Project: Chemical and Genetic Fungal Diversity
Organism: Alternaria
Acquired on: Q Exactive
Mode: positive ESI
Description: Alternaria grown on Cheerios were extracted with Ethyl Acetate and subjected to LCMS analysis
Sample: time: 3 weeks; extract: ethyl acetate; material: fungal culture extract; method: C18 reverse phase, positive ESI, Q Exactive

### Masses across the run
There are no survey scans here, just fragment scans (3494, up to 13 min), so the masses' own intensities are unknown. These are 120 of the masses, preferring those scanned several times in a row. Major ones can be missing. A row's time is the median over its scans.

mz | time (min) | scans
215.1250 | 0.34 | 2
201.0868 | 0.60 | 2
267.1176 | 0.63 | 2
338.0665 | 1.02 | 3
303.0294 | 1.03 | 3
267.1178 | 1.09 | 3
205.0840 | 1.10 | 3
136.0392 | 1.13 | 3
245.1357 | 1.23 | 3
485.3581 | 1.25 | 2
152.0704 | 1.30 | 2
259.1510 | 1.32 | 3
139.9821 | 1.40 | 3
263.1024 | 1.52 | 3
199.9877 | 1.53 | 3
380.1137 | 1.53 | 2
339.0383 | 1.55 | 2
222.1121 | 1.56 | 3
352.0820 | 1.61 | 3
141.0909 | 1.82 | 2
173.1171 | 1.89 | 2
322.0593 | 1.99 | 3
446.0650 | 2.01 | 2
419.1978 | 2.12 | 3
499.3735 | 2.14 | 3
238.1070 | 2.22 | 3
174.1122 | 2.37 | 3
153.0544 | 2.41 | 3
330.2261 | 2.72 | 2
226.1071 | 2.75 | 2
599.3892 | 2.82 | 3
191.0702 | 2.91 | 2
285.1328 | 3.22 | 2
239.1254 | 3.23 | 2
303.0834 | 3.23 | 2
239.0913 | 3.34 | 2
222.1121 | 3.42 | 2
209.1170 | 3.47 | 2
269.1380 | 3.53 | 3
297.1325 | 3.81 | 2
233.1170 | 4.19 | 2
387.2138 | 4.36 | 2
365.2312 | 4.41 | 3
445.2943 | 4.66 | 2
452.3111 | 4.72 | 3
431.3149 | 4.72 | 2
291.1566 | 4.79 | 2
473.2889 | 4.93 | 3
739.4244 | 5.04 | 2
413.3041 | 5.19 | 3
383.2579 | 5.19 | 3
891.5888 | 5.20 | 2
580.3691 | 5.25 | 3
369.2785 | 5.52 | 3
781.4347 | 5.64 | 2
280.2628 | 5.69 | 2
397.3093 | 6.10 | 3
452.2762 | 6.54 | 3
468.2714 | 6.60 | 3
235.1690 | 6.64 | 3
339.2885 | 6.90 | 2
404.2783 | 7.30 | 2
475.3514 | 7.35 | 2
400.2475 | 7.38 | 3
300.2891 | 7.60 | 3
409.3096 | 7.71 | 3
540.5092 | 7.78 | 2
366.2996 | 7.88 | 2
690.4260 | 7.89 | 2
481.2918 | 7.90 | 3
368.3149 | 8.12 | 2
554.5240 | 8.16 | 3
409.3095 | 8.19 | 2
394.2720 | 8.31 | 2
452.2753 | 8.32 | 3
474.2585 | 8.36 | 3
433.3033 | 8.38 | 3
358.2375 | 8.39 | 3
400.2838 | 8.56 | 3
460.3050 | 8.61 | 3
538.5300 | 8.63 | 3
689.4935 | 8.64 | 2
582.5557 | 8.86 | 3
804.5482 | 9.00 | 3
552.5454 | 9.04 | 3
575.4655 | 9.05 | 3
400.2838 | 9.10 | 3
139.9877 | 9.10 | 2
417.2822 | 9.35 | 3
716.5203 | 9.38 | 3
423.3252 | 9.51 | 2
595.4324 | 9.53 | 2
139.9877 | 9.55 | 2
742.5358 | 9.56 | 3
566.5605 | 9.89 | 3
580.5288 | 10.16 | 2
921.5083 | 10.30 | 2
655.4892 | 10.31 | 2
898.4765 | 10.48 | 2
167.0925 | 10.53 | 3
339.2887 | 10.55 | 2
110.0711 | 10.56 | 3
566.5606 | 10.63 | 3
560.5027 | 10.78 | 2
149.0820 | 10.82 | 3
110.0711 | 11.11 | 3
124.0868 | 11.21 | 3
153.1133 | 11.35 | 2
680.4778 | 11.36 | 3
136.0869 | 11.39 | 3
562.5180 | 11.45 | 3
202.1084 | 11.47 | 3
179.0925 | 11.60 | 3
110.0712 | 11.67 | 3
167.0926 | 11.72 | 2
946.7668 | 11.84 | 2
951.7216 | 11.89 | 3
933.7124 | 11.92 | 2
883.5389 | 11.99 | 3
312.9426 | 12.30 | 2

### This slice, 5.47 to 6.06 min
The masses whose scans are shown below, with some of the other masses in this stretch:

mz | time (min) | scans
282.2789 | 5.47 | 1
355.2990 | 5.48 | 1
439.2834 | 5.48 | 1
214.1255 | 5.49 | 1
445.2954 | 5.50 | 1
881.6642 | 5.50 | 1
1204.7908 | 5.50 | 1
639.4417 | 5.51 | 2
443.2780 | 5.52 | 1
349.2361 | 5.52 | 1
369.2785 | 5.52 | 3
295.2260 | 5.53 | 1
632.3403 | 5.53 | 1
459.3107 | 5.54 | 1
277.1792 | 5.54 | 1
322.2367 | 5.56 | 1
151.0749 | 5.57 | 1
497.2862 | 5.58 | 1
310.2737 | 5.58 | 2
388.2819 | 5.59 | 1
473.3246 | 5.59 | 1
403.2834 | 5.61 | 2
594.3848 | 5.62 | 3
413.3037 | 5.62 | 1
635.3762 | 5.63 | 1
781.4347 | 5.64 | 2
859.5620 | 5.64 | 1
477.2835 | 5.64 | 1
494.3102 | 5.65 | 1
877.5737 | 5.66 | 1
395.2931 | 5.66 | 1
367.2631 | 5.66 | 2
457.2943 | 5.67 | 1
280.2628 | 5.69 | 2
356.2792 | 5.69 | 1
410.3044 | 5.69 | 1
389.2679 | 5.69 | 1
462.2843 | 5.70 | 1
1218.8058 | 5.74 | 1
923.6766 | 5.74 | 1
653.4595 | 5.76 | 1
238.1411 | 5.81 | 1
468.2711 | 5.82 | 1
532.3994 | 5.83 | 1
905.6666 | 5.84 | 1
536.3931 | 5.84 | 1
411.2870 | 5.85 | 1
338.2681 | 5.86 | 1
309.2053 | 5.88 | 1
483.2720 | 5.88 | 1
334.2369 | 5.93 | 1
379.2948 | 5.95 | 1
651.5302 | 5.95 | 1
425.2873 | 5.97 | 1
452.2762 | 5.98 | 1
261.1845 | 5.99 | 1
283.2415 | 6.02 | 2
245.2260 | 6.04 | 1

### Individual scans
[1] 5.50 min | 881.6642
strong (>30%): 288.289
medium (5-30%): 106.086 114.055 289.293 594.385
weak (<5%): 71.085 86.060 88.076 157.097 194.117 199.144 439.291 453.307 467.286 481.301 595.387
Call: Small ions: 114.055 C5H8NO2+, 106.086 C4H12NO2+.

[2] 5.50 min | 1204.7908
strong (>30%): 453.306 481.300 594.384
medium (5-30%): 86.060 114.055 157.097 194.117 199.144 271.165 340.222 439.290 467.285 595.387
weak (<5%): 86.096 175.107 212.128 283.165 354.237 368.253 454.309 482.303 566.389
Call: Ion C60H106N11O14+, likely [2M+NH4]+ of C30H51N5O7; structure open. This ion alone may not settle the call. (p = 0.74).
Annotated peaks: m/z 368.253 C19H34N3O4+; m/z 340.222 C17H30N3O4+; m/z 271.165 C13H23N2O4+; m/z 199.144 C10H19N2O2+; m/z 194.117 C11H16NO2+; m/z 175.107 C7H15N2O3+; m/z 157.097 C7H13N2O2+; m/z 114.055 C5H8NO2+; m/z 86.060 C4H8NO+

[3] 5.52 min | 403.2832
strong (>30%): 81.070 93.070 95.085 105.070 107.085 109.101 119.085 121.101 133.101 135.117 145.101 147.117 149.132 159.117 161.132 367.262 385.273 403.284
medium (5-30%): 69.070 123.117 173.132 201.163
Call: The ion is C25H39O4+. (p = 1.00).
Annotated peaks: m/z 403.284 C25H39O4+ precursor; m/z 385.273 C25H37O3+ loss of H2O; m/z 367.262 C25H35O2+ loss of 2 H2O; m/z 201.163 C15H21+; m/z 173.132 C13H17+; m/z 161.132 C12H17+; m/z 159.117 C12H15+; m/z 149.132 C11H17+; m/z 147.117 C11H15+; m/z 145.101 C11H13+; m/z 135.117 C10H15+; m/z 133.101 C10H13+; m/z 123.117 C9H15+; m/z 119.085 C9H11+; m/z 109.101 C8H13+; m/z 107.085 C8H11+; m/z 105.070 C8H9+; m/z 95.085 C7H11+; m/z 93.070 C7H9+; m/z 81.070 C6H9+; m/z 69.070 C5H9+

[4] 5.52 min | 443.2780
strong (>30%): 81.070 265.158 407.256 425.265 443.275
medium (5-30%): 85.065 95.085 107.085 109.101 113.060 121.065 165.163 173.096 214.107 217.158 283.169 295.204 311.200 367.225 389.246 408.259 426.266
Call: Neutral losses: 2 H2O to 407.256, 3 H2O to 389.246. Small ions: 165.163 C12H21+, 121.065 C8H9O+, 113.060 C6H9O2+, 109.101 C8H13+, 107.085 C8H11+, 95.085 C7H11+, 85.065 C5H9O+, 81.070 C6H9+.

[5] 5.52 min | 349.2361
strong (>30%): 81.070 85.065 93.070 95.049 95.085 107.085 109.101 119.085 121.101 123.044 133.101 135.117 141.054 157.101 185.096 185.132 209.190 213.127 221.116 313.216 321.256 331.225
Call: The ion is C21H33O4+. (p = 1.00). Class: Prenol lipids.
Annotated peaks: m/z 313.216 C21H29O2+ loss of 2 H2O; m/z 221.116 C13H17O3+; m/z 209.190 C14H25O+; m/z 185.132 C14H17+; m/z 185.096 C13H13O+; m/z 157.101 C12H13+; m/z 141.054 C7H9O3+; m/z 135.117 C10H15+; m/z 133.101 C10H13+; m/z 123.044 C7H7O2+; m/z 119.085 C9H11+; m/z 109.101 C8H13+; m/z 107.085 C8H11+; m/z 95.085 C7H11+; m/z 95.049 C6H7O+; m/z 93.070 C7H9+; m/z 85.065 C5H9O+; m/z 81.070 C6H9+

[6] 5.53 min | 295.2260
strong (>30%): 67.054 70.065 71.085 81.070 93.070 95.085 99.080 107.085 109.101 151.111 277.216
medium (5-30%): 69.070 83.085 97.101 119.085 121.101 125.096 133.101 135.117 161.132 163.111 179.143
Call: Neutral losses: H2O to 277.216. Small ions: 163.111 C11H15O+, 161.132 C12H17+, 151.111 C10H15O+, 135.117 C10H15+, 133.101 C10H13+, 125.096 C8H13O+, 119.085 C9H11+, 109.101 C8H13+, 107.085 C8H11+, 99.080 C6H11O+, 97.101 C7H13+, 95.085 C7H11+, 93.070 C7H9+, 83.085 C6H11+, 81.070 C6H9+, 71.085 C5H11+, 70.065 C4H8N+, 69.070 C5H9+, 67.054 C5H7+. Possible markers: 70.065 (proline immonium).

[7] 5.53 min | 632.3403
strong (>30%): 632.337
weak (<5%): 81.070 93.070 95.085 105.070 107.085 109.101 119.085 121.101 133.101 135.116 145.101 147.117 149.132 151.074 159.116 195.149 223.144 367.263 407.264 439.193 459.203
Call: Small ions: 159.116 C12H15+, 149.132 C11H17+, 147.117 C11H15+, 145.101 C11H13+, 135.116 C10H15+, 133.101 C10H13+, 119.085 C9H11+, 109.101 C8H13+, 107.085 C8H11+, 105.070 C8H9+, 95.085 C7H11+, 93.070 C7H9+, 81.070 C6H9+.

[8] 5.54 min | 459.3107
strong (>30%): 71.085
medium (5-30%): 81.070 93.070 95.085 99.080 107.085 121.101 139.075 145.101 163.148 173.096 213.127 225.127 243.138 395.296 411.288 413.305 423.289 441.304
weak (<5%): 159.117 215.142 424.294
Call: The ion is C28H43O5+. (p = 0.99).
Annotated peaks: m/z 423.289 C28H39O3+ loss of 2 H2O; m/z 413.305 C27H41O3+ loss of CH2O2; m/z 411.288 C27H39O3+ loss of CH4O2; m/z 243.138 C16H19O2+; m/z 225.127 C16H17O+; m/z 215.142 C15H19O+; m/z 213.127 C15H17O+; m/z 173.096 C12H13O+; m/z 163.148 C12H19+; m/z 159.117 C12H15+; m/z 145.101 C11H13+; m/z 139.075 C8H11O2+; m/z 107.085 C8H11+; m/z 99.080 C6H11O+; m/z 95.085 C7H11+; m/z 93.070 C7H9+; m/z 81.070 C6H9+; m/z 71.085 C5H11+

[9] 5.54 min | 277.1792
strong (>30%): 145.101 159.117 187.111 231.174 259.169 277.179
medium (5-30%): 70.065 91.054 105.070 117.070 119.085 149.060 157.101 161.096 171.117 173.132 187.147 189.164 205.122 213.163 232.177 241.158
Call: Neutral losses: H2O to 259.169, 2 H2O to 241.158, CH2O2 to 231.174, CH2O2 + H2O to 213.163. Small ions: 173.132 C13H17+, 171.117 C13H15+, 159.117 C12H15+, 157.101 C12H13+, 145.101 C11H13+, 119.085 C9H11+, 117.070 C9H9+, 105.070 C8H9+, 91.054 C7H7+, 70.065 C4H8N+. Possible markers: 70.065 (proline immonium).

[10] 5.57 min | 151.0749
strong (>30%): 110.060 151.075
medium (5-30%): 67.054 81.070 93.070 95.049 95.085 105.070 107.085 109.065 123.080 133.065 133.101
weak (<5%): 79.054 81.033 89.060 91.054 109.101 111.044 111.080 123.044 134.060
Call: The ion is C9H11O2+.

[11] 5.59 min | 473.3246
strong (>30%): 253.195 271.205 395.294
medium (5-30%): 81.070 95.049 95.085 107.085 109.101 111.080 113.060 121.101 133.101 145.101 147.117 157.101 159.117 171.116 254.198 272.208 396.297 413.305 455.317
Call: The ion is C29H45O5+. May be an in-source fragment. (p = 0.99).
Annotated peaks: m/z 413.305 C27H41O3+ loss of C2H4O2; m/z 395.294 C27H39O2+ loss of C2H6O3; m/z 271.205 C19H27O+; m/z 253.195 C19H25+; m/z 171.116 C13H15+; m/z 159.117 C12H15+; m/z 157.101 C12H13+; m/z 147.117 C11H15+; m/z 145.101 C11H13+; m/z 133.101 C10H13+; m/z 113.060 C6H9O2+; m/z 111.080 C7H11O+; m/z 109.101 C8H13+; m/z 107.085 C8H11+; m/z 95.085 C7H11+; m/z 95.049 C6H7O+; m/z 81.070 C6H9+

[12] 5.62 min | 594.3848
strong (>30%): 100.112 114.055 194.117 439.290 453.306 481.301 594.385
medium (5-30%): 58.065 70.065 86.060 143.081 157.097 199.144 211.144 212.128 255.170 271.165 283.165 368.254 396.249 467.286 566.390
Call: The ion is C30H52N5O7+. (p = 1.00). Class: Peptidomimetics.
Annotated peaks: m/z 594.385 C30H52N5O7+ precursor; m/z 566.390 C29H52N5O6+ loss of CO; m/z 481.301 C24H41N4O6+; m/z 467.286 C23H39N4O6+; m/z 453.306 C23H41N4O5+; m/z 439.290 C22H39N4O5+; m/z 396.249 C20H34N3O5+; m/z 368.254 C19H34N3O4+; m/z 283.165 C14H23N2O4+; m/z 271.165 C13H23N2O4+; m/z 255.170 C13H23N2O3+; m/z 212.128 C11H18NO3+; m/z 211.144 C11H19N2O2+; m/z 199.144 C10H19N2O2+; m/z 194.117 C11H16NO2+; m/z 157.097 C7H13N2O2+; m/z 143.081 C6H11N2O2+; m/z 114.055 C5H8NO2+; m/z 100.112 C6H14N+; m/z 86.060 C4H8NO+; m/z 70.065 C4H8N+; m/z 58.065 C3H8N+

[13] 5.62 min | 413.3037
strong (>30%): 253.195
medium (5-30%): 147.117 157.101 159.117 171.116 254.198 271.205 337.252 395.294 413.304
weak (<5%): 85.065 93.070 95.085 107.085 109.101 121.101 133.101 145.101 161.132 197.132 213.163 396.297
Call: The ion is C27H41O3+. (p = 0.99). Class: Steroids and steroid derivatives.
Annotated peaks: m/z 413.304 C27H41O3+ precursor; m/z 395.294 C27H39O2+ loss of H2O; m/z 337.252 C24H33O+ loss of C3H8O2; m/z 271.205 C19H27O+; m/z 253.195 C19H25+; m/z 171.116 C13H15+; m/z 159.117 C12H15+; m/z 157.101 C12H13+; m/z 147.117 C11H15+; m/z 145.101 C11H13+

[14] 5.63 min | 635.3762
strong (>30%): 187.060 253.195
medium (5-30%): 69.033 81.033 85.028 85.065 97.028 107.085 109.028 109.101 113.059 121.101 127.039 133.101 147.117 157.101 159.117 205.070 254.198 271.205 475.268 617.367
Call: Ion C35H55O10+, likely [M+H]+ of C35H54O10; structure open. (p = 0.98). Class: Steroids and steroid derivatives.
Annotated peaks: m/z 617.367 C35H53O9+ loss of H2O; m/z 475.268 C27H39O7+; m/z 271.205 C19H27O+; m/z 253.195 C19H25+; m/z 205.070 C8H13O6+; m/z 187.060 C8H11O5+; m/z 159.117 C12H15+; m/z 157.101 C12H13+; m/z 147.117 C11H15+; m/z 133.101 C10H13+; m/z 127.039 C6H7O3+; m/z 113.059 C6H9O2+; m/z 109.101 C8H13+; m/z 109.028 C6H5O2+; m/z 107.085 C8H11+; m/z 97.028 C5H5O2+; m/z 85.065 C5H9O+; m/z 85.028 C4H5O2+; m/z 81.033 C5H5O+; m/z 69.033 C4H5O+

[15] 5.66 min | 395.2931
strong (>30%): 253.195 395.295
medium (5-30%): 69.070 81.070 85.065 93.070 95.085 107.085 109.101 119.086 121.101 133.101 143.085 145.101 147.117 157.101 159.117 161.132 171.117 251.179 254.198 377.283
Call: The ion is C27H39O2+. (p = 1.00). Class: Steroids and steroid derivatives.
Annotated peaks: m/z 395.295 C27H39O2+ precursor; m/z 377.283 C27H37O+ loss of H2O; m/z 253.195 C19H25+; m/z 251.179 C19H23+; m/z 171.117 C13H15+; m/z 161.132 C12H17+; m/z 159.117 C12H15+; m/z 157.101 C12H13+; m/z 147.117 C11H15+; m/z 145.101 C11H13+; m/z 143.085 C11H11+; m/z 133.101 C10H13+; m/z 119.086 C9H11+; m/z 109.101 C8H13+; m/z 107.085 C8H11+; m/z 95.085 C7H11+; m/z 93.070 C7H9+; m/z 85.065 C5H9O+; m/z 81.070 C6H9+; m/z 69.070 C5H9+

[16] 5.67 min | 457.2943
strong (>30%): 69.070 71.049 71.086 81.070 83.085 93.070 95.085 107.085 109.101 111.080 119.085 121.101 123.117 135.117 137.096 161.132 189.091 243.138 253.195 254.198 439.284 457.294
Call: The ion is C28H41O5+. (p = 1.00).
Annotated peaks: m/z 457.294 C28H41O5+ precursor; m/z 439.284 C28H39O4+ loss of H2O; m/z 253.195 C19H25+; m/z 243.138 C16H19O2+; m/z 189.091 C12H13O2+; m/z 161.132 C12H17+; m/z 137.096 C9H13O+; m/z 135.117 C10H15+; m/z 123.117 C9H15+; m/z 119.085 C9H11+; m/z 111.080 C7H11O+; m/z 109.101 C8H13+; m/z 107.085 C8H11+; m/z 95.085 C7H11+; m/z 93.070 C7H9+; m/z 83.085 C6H11+; m/z 81.070 C6H9+; m/z 71.086 C5H11+; m/z 71.049 C4H7O+; m/z 69.070 C5H9+
Structure candidates for C28H42O6 [M+H-H2O]+, most likely first: Ambruticin, CCC1OC(C(C)=CC(C)C=CC2C(C)C2C=CC2OC(CC(=O)O)CC(O)C2O)CC=C1C (17%); not listed (83%)

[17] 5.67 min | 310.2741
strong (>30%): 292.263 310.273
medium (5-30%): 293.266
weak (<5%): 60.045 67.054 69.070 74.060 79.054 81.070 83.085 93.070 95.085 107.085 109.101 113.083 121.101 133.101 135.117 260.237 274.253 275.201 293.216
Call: The ion is C19H36NO2+. (p = 0.99).
Annotated peaks: m/z 310.273 C19H36NO2+ precursor; m/z 292.263 C19H34NO+ loss of H2O; m/z 95.085 C7H11+; m/z 93.070 C7H9+; m/z 81.070 C6H9+

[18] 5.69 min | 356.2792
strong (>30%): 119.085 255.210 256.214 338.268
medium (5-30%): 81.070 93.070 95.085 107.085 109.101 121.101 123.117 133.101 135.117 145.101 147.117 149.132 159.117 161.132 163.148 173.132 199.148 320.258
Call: Ion formula probably C20H38NO4+. (p = 0.85).
Annotated peaks: m/z 338.268 C20H36NO3+ loss of H2O; m/z 320.258 C20H34NO2+ loss of 2 H2O; m/z 255.210 C19H27+; m/z 173.132 C13H17+; m/z 163.148 C12H19+; m/z 161.132 C12H17+; m/z 159.117 C12H15+; m/z 149.132 C11H17+; m/z 147.117 C11H15+; m/z 145.101 C11H13+; m/z 135.117 C10H15+; m/z 133.101 C10H13+; m/z 123.117 C9H15+; m/z 119.085 C9H11+; m/z 109.101 C8H13+; m/z 107.085 C8H11+; m/z 95.085 C7H11+; m/z 93.070 C7H9+; m/z 81.070 C6H9+

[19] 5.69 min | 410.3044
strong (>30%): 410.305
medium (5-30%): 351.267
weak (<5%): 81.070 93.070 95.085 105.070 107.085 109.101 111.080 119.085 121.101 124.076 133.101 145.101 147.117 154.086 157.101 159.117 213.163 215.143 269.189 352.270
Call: The ion is C27H40NO2+. (p = 0.93).
Annotated peaks: m/z 410.305 C27H40NO2+ precursor; m/z 351.267 C25H35O+ loss of C2H5NO; m/z 269.189 C19H25O+; m/z 215.143 C15H19O+; m/z 213.163 C16H21+; m/z 159.117 C12H15+; m/z 157.101 C12H13+; m/z 154.086 C8H12NO2+; m/z 147.117 C11H15+; m/z 145.101 C11H13+; m/z 133.101 C10H13+; m/z 124.076 C7H10NO+; m/z 119.085 C9H11+; m/z 111.080 C7H11O+; m/z 109.101 C8H13+; m/z 107.085 C8H11+; m/z 105.070 C8H9+; m/z 95.085 C7H11+; m/z 93.070 C7H9+; m/z 81.070 C6H9+

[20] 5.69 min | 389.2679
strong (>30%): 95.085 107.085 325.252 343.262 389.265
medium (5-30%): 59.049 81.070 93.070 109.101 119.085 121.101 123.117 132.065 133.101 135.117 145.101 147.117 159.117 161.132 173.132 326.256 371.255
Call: The ion is C24H37O4+. (p = 0.99).
Annotated peaks: m/z 389.265 C24H37O4+ precursor; m/z 343.262 C23H35O2+ loss of CH2O2; m/z 325.252 C23H33O+ loss of CH2O2 + H2O; m/z 173.132 C13H17+; m/z 161.132 C12H17+; m/z 159.117 C12H15+; m/z 147.117 C11H15+; m/z 145.101 C11H13+; m/z 135.117 C10H15+; m/z 133.101 C10H13+; m/z 123.117 C9H15+; m/z 119.085 C9H11+; m/z 109.101 C8H13+; m/z 107.085 C8H11+; m/z 95.085 C7H11+; m/z 93.070 C7H9+; m/z 81.070 C6H9+; m/z 59.049 C3H7O+

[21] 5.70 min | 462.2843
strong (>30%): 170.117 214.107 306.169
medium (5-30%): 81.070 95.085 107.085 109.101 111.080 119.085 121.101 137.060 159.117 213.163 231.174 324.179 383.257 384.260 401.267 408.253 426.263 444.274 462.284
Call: The ion is C26H40NO6+. (p = 1.00).
Annotated peaks: m/z 462.284 C26H40NO6+ precursor; m/z 444.274 C26H38NO5+ loss of H2O; m/z 426.263 C26H36NO4+ loss of 2 H2O; m/z 408.253 C26H34NO3+ loss of 3 H2O; m/z 401.267 C25H37O4+ loss of CH3NO2; m/z 383.257 C25H35O3+ loss of CH5NO3; m/z 324.179 C17H26NO5+; m/z 306.169 C17H24NO4+; m/z 231.174 C16H23O+; m/z 214.107 C10H16NO4+; m/z 213.163 C16H21+; m/z 170.117 C9H16NO2+; m/z 159.117 C12H15+; m/z 137.060 C8H9O2+; m/z 119.085 C9H11+; m/z 111.080 C7H11O+; m/z 109.101 C8H13+; m/z 107.085 C8H11+; m/z 95.085 C7H11+; m/z 81.070 C6H9+

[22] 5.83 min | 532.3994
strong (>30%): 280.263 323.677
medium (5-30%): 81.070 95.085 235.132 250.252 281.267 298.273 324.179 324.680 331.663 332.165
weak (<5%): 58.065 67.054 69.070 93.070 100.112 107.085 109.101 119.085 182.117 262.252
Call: Small ions: 95.085 C7H11+, 81.070 C6H9+.

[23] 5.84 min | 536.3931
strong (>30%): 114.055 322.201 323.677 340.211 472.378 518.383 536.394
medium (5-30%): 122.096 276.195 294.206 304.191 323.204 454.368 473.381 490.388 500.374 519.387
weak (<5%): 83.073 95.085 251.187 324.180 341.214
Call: Ion formula probably C31H54NO6+. (p = 0.78).
Annotated peaks: m/z 536.394 C31H54NO6+ precursor; m/z 518.383 C31H52NO5+ loss of H2O; m/z 500.374 C31H50NO4+ loss of 2 H2O; m/z 490.388 C30H52NO4+ loss of CH2O2; m/z 472.378 C30H50NO3+ loss of CH2O2 + H2O; m/z 454.368 C30H48NO2+; m/z 340.211 C18H30NO5+; m/z 324.180 C17H26NO5+; m/z 322.201 C18H28NO4+; m/z 304.191 C18H26NO3+; m/z 294.206 C17H28NO3+; m/z 276.195 C17H26NO2+; m/z 122.096 C8H12N+; m/z 114.055 C5H8NO2+; m/z 95.085 C7H11+

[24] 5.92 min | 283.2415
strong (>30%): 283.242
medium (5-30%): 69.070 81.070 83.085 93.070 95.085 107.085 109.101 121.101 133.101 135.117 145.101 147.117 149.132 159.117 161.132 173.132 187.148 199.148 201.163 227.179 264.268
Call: The ion is C21H31+. (p = 0.95).
Annotated peaks: m/z 283.242 C21H31+ precursor; m/z 227.179 C17H23+ loss of C4H8; m/z 201.163 C15H21+ loss of C6H10; m/z 199.148 C15H19+ loss of C6H12; m/z 187.148 C14H19+ loss of C7H12; m/z 173.132 C13H17+; m/z 161.132 C12H17+; m/z 159.117 C12H15+; m/z 149.132 C11H17+; m/z 147.117 C11H15+; m/z 145.101 C11H13+; m/z 135.117 C10H15+; m/z 133.101 C10H13+; m/z 109.101 C8H13+; m/z 107.085 C8H11+; m/z 95.085 C7H11+; m/z 93.070 C7H9+; m/z 83.085 C6H11+; m/z 81.070 C6H9+; m/z 69.070 C5H9+
Structure candidates for C21H34O2 [M+H-2H2O]+, most likely first: C=CC1CCC2C3C(O)CC4CC(O)CCC4(C)C3CCC12C (8%); C=CC1CCC2C3CCC4CC(O)CCC4(C)C3CC(O)C12C (8%); not listed (84%)

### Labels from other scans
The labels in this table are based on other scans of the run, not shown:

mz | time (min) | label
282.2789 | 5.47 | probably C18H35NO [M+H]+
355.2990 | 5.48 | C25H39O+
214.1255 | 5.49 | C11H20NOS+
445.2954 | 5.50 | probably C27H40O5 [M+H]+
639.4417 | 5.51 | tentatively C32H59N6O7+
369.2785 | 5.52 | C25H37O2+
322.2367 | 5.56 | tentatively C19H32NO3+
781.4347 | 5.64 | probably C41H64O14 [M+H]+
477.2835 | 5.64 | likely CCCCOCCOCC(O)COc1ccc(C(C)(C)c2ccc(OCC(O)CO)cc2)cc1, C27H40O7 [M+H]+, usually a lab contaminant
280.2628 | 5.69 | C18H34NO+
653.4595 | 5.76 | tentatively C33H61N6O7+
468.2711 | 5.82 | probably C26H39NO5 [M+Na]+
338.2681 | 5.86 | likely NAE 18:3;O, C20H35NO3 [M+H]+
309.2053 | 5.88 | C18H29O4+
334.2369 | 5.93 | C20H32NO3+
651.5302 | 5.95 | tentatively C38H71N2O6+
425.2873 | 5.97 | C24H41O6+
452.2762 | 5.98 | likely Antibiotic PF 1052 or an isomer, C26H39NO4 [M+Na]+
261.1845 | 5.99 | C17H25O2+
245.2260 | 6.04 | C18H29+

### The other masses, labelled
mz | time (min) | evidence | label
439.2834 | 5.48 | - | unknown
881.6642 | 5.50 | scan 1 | unknown
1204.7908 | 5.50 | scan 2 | probably C30H51N5O7 [2M+NH4]+
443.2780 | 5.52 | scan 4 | unknown
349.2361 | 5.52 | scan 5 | C21H33O4+
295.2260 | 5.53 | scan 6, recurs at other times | unknown (perhaps background, or a peak's tail)
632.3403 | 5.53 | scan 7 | unknown
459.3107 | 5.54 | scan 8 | C28H43O5+
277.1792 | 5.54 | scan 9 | unknown
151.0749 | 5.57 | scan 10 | probably C9H11O2+
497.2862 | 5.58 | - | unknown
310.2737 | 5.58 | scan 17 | C19H36NO2+
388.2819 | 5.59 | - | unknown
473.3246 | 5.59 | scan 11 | C29H45O5+
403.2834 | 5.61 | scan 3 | C25H39O4+
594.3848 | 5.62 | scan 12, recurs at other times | C30H52N5O7+ (perhaps background, or a peak's tail)
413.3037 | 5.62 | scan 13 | C27H41O3+
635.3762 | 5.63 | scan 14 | probably C35H54O10 [M+H]+
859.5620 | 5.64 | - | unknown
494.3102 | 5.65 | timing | probably [M+NH4]+ of the molecule that gives 477.2835 (C27H40O7), usually a lab contaminant
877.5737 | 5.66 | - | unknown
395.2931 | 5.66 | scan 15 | C27H39O2+
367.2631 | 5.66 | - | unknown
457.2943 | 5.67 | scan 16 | C28H41O5+
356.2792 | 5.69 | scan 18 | tentatively C20H38NO4+
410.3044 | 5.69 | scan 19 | C27H40NO2+
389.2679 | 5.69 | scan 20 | C24H37O4+
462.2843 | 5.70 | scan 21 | C26H40NO6+
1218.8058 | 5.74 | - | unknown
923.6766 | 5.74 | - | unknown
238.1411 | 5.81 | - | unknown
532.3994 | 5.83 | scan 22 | unknown
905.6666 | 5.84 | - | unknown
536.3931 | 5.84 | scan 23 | tentatively C31H54NO6+
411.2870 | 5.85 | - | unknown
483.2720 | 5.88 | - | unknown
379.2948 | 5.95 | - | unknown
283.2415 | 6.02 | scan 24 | C21H31+

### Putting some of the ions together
- At 5.64 min, 2 masses probably come from one molecule, likely CCCCOCCOCC(O)COc1ccc(C(C)(C)c2ccc(OCC(O)CO)cc2)cc1 (C27H40O7), usually a lab contaminant: 477.2835 [M+H]+ and 494.3102 [M+NH4]+.